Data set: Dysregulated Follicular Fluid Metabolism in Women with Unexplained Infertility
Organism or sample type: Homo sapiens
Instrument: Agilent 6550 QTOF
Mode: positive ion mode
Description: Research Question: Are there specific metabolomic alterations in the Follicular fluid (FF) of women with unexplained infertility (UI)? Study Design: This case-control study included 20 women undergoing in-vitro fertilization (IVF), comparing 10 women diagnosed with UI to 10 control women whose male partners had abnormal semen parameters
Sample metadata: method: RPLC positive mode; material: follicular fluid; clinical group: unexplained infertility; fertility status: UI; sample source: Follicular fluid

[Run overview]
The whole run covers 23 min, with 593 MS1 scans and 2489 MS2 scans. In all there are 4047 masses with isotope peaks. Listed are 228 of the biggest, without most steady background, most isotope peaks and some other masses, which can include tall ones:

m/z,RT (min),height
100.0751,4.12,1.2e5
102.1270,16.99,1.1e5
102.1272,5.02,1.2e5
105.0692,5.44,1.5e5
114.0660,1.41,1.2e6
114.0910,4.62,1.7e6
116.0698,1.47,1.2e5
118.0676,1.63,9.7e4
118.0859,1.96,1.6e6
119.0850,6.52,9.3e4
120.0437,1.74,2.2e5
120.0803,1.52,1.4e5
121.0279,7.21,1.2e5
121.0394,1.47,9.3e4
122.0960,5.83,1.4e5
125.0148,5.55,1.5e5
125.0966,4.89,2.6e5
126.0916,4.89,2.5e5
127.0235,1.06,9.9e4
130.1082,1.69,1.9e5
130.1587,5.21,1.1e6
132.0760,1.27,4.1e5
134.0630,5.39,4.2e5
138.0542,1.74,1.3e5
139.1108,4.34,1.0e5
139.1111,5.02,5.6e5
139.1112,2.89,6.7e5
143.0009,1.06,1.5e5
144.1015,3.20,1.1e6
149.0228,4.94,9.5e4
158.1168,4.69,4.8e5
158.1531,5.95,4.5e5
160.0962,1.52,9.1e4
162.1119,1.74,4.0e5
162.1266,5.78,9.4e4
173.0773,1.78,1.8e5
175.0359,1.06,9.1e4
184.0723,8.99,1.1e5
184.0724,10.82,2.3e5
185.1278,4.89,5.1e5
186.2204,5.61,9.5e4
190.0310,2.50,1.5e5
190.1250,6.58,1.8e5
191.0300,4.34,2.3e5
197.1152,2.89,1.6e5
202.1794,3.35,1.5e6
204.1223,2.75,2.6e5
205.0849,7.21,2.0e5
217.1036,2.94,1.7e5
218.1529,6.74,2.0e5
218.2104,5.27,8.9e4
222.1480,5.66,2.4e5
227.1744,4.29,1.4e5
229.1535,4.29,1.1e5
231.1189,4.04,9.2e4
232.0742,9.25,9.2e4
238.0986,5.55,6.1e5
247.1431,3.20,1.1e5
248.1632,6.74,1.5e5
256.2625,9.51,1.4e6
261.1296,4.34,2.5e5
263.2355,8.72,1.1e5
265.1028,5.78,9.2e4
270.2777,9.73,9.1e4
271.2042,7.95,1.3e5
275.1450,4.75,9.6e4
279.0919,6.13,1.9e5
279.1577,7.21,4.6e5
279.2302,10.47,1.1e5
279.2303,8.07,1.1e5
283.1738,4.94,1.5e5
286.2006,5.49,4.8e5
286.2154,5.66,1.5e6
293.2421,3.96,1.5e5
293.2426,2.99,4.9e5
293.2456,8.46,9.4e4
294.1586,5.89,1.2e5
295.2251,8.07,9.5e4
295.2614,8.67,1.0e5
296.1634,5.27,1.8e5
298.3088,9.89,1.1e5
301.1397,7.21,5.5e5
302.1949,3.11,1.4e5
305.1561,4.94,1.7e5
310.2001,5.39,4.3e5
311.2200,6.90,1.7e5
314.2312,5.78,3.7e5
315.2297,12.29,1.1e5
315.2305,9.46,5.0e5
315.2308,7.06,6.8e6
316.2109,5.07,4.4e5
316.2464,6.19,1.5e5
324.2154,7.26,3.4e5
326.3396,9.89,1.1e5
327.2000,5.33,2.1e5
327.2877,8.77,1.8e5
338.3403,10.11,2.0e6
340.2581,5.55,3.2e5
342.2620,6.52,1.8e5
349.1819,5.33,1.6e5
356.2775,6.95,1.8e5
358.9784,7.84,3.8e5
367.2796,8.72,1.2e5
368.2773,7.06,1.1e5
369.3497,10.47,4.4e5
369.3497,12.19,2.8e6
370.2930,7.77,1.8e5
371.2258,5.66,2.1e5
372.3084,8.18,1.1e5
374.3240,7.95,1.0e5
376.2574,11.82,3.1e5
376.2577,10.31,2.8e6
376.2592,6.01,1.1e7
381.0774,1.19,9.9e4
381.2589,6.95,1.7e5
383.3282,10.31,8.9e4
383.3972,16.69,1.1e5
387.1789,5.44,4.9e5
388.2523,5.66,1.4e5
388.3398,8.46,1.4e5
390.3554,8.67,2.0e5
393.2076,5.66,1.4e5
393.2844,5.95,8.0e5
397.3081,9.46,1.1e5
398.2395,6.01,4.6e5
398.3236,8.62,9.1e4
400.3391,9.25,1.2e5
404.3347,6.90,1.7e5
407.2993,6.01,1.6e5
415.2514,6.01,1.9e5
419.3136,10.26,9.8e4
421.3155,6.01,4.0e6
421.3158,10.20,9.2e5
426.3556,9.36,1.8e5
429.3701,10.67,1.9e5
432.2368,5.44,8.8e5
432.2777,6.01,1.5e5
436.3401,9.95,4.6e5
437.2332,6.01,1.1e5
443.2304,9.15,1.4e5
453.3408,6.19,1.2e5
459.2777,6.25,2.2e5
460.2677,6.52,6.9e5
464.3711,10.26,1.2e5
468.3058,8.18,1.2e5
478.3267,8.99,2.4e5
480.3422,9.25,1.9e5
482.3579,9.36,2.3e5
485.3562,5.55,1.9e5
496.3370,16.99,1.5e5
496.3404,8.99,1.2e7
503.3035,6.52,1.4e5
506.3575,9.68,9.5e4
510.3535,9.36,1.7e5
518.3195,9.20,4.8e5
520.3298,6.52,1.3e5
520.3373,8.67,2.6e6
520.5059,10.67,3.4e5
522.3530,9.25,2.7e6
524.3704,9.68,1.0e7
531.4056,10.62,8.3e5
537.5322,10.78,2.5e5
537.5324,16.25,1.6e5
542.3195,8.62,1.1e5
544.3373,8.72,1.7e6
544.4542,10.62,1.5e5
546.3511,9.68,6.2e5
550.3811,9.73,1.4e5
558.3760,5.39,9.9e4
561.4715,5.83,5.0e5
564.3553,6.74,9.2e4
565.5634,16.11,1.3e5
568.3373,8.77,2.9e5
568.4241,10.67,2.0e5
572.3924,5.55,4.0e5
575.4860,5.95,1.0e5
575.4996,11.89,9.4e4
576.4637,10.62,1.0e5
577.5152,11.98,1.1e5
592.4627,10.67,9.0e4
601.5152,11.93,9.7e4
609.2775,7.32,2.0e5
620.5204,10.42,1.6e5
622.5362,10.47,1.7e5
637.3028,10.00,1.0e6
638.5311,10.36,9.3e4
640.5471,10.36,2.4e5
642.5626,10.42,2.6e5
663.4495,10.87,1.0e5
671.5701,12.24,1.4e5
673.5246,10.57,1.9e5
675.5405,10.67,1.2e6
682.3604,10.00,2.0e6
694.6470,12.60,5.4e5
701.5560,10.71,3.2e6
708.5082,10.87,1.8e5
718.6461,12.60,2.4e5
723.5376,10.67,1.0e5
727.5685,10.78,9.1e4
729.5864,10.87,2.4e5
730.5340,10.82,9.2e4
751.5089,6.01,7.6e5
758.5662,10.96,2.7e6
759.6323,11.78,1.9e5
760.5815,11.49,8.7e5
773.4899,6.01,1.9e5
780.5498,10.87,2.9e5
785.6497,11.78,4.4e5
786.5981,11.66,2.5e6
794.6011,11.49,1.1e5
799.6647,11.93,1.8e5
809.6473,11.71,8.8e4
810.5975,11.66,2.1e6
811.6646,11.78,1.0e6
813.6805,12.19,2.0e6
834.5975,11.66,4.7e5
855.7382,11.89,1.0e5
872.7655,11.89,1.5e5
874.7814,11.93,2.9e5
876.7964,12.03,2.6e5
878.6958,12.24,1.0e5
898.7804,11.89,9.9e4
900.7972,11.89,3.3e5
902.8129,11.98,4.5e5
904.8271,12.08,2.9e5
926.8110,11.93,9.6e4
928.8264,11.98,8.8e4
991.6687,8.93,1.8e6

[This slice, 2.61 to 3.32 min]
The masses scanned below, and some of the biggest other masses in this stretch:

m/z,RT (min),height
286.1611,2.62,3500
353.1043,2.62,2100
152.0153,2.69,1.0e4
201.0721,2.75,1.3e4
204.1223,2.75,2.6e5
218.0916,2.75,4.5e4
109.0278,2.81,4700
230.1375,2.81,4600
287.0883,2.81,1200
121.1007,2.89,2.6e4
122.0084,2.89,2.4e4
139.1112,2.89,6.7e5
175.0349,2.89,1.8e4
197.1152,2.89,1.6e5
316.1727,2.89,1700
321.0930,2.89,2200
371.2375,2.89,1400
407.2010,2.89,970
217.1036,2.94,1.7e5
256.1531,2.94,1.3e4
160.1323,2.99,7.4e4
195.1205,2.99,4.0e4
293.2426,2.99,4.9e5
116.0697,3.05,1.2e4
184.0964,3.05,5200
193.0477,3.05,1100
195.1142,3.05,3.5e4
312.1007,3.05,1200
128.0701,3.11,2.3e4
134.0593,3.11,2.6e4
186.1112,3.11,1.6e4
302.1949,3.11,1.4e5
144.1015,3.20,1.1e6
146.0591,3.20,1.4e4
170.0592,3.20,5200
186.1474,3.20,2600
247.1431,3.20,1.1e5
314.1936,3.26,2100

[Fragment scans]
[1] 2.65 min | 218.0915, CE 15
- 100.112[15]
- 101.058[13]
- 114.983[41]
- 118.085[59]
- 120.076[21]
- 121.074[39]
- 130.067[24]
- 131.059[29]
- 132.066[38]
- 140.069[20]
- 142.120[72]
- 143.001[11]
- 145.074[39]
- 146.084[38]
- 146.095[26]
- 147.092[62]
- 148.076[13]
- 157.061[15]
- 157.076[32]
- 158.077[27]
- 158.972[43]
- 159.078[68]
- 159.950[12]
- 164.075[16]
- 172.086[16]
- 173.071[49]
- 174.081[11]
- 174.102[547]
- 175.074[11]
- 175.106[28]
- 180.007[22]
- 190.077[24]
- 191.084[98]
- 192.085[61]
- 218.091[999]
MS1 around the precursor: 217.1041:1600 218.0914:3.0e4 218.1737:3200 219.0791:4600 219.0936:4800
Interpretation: Losses from the precursor: CO2 to 174.102. Tentative composition C11H12N3O2+.

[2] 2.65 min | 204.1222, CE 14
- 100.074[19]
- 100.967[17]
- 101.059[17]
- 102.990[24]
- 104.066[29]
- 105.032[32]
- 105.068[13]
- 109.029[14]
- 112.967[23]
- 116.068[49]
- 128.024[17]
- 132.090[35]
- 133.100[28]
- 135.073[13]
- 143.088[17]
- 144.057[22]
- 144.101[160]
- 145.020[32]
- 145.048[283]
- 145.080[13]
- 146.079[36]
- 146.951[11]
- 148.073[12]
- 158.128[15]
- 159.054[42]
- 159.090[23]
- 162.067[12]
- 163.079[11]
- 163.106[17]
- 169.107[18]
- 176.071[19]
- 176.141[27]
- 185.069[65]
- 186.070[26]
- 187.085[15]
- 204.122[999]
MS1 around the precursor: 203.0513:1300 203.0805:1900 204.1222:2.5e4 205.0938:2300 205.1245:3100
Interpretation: Losses from the precursor: C3H9N to 145.048, C2H4O2 to 144.101. Tentative composition C9H18NO4+.
Structure candidates for C9H18NO4 [M]+, most likely first: Acetylcarnitine, CC(=O)OC(CC(=O)O)C[N+](C)(C)C, p=9% | Succinylmonocholine, C[N+](C)(C)CCOC(=O)CCC(=O)O, p=6% | something else, p=85%

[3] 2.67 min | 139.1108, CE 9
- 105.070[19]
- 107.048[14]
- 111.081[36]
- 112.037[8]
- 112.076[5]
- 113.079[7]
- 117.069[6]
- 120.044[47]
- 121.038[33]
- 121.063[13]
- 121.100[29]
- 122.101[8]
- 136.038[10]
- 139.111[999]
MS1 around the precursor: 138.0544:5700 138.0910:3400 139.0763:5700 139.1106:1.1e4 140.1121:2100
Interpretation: Losses from the precursor: H2O to 121.100, C2H4 to 111.081. Composition C9H15O+; not identified further.

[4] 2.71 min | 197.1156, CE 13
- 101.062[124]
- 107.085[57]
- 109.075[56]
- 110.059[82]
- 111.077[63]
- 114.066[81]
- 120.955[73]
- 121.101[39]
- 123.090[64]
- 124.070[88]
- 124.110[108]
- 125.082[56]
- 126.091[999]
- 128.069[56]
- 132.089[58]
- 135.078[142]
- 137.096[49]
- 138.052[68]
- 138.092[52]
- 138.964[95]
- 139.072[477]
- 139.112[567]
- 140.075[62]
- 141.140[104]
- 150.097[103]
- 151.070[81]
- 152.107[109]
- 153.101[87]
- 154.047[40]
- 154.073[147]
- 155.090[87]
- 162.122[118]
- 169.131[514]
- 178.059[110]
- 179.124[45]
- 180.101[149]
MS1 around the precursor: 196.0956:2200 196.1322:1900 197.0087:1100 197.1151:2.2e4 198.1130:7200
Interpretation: By mass alone: 152.107 C9H14NO+, 139.112 C9H15O+, 126.091 C7H12NO+, 123.090 C7H11N2+, 107.085 C8H11+. No formula scored well. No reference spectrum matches.

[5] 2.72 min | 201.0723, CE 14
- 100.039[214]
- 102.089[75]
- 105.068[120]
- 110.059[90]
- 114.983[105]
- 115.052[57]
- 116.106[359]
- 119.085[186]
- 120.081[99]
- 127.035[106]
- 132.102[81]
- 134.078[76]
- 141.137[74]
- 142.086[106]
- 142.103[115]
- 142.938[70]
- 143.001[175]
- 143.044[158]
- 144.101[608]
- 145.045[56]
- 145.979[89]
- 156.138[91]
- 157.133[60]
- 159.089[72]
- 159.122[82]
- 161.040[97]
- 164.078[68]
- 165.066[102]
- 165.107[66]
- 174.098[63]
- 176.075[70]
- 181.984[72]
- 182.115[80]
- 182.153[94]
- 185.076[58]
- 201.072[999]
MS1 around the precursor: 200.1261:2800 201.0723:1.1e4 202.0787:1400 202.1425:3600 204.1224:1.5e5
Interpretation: By mass alone: 143.044 C5H7N2O3+. No formula scored well. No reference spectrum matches.

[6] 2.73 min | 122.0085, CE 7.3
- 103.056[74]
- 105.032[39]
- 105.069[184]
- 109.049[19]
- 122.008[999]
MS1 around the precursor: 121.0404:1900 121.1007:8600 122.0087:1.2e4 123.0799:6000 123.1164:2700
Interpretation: Tentative composition C3H8NS2+.

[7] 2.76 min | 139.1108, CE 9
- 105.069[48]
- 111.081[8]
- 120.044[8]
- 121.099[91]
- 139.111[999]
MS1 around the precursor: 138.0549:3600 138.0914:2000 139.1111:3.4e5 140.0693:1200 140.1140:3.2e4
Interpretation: Composition C9H15O+; not identified further. This scan alone may not settle the call.

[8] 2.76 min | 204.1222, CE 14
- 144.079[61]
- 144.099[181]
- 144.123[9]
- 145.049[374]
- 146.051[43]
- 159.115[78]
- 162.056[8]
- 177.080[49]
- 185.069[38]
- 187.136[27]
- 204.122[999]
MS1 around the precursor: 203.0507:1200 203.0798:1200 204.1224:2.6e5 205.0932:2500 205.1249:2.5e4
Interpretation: Losses from the precursor: C3H9N to 145.049. Composition C9H18NO4+; not identified further. This scan alone may not settle the call.

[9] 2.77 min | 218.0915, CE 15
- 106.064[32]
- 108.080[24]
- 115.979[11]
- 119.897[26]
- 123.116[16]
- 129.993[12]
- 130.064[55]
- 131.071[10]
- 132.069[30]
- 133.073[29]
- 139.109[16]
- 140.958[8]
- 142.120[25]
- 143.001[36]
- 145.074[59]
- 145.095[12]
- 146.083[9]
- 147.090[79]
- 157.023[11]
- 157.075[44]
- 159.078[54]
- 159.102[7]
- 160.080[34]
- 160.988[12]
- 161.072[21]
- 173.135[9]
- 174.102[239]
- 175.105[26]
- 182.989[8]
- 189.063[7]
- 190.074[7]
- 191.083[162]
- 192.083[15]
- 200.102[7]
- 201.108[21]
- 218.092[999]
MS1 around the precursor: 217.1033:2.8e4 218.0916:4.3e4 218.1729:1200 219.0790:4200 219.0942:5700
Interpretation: Losses from the precursor: CO2 to 174.102. Tentative composition C11H12N3O2+.

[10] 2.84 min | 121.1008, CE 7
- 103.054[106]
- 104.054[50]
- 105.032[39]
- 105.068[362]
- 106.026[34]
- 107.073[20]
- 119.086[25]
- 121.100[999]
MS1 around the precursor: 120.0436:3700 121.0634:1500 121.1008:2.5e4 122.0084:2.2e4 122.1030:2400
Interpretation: Composition C9H13+; not identified further. Another ion of the same compound would help confirm this.

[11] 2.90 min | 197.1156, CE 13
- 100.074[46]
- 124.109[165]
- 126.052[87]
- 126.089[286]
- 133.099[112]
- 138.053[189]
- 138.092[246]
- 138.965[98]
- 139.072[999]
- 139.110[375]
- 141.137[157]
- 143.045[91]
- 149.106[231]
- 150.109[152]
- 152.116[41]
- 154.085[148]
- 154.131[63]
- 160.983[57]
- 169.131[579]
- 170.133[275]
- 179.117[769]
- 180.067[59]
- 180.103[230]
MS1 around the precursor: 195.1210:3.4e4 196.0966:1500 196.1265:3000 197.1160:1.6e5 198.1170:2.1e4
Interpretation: Losses from the precursor: CH2O2 + H2O to 133.099. By mass alone: 154.085 C8H12NO2+, 149.106 C9H13N2+. No formula scored well. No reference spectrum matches.

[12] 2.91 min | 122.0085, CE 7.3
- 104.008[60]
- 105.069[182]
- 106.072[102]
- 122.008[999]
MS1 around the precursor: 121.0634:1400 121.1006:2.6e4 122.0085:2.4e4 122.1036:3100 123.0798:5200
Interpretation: Tentative composition C3H8NS2+.

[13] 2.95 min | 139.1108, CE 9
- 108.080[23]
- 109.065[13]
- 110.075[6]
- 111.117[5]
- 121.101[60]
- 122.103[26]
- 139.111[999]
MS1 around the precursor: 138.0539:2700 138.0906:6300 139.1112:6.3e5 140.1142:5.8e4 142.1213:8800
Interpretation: Losses from the precursor: H2O to 121.101. C9H15O+; most likely C9H14O as [M+H]+. No structure assigned.

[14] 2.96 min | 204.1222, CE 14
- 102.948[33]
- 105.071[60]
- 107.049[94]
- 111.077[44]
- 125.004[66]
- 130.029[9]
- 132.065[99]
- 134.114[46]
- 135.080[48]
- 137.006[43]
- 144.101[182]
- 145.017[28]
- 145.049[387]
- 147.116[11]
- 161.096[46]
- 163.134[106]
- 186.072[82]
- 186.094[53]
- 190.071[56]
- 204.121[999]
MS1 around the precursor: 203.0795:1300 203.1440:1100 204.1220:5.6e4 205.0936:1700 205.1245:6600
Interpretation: Composition C9H18NO4+; not identified further.

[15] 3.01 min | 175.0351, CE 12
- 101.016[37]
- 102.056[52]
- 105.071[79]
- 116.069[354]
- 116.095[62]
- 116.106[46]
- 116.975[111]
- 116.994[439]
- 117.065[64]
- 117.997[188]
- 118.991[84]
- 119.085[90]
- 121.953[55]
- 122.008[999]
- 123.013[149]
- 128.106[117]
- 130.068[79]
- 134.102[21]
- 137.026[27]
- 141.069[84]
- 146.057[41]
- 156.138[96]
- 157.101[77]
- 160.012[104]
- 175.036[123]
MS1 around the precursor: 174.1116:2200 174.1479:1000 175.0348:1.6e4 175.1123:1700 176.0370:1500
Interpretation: No formula scored well. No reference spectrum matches.

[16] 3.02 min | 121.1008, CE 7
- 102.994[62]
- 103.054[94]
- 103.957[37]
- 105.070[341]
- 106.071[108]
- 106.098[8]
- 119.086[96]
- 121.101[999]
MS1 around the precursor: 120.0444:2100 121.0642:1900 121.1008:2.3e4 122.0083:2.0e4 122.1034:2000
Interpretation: Elutes with scan 13, and the two masses fit one molecule, C9H14O, as [M+H]+ there and [M+H-H2O]+ here. That would make the ion C9H13+.

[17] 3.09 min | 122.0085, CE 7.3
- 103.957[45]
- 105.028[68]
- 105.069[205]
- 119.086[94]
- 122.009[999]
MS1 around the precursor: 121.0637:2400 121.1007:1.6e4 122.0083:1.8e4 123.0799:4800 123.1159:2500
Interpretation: Tentative composition C3H8NS2+.

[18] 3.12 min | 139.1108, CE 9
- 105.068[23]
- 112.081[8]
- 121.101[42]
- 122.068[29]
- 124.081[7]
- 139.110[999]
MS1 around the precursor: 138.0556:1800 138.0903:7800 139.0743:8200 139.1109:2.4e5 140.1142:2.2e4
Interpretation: Composition C9H15O+; not identified further. This scan alone may not settle the call.

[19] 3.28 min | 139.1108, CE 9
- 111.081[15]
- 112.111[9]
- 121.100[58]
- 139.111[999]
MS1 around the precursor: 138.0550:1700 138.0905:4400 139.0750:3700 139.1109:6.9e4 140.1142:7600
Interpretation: Losses from the precursor: H2O to 121.100, C2H4 to 111.081. C9H15O+; most likely C9H14O as [M+H]+. No structure assigned.
Structure candidates for C9H14O [M+H]+, most likely first: CC(=O)C1CC=C(C)CC1, p=33% | something else, p=67%

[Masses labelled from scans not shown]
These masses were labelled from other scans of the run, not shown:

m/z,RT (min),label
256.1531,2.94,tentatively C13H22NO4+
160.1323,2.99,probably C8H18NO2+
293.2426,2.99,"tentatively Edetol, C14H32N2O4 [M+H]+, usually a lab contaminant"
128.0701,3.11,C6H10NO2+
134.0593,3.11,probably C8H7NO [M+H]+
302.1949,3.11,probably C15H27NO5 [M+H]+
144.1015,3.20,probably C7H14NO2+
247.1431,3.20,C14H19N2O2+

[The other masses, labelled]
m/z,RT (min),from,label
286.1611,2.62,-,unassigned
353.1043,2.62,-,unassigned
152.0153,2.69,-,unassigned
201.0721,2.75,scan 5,unassigned
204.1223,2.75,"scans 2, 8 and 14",tentatively C9H18NO4+
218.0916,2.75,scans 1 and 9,tentatively C11H12N3O2+
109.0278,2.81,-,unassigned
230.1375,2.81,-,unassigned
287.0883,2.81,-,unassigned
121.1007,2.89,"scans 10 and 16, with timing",probably [M+H-H2O]+ of the molecule that gives 139.1112 (C9H14O)
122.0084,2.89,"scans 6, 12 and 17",tentatively C3H8NS2+
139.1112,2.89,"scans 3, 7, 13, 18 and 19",probably C9H14O [M+H]+
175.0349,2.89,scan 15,unassigned
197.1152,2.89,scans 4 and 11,unassigned
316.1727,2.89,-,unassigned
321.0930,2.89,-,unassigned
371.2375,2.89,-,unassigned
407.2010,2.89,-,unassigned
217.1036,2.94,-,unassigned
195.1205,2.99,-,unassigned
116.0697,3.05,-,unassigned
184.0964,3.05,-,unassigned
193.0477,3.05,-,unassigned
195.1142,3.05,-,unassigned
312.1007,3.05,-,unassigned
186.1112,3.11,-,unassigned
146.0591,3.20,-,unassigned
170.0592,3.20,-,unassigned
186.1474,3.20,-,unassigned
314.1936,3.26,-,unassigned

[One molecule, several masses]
- At 2.89 min, 2 masses probably come from one molecule, C9H14O: 139.1112 [M+H]+ and 121.1007 [M+H-H2O]+.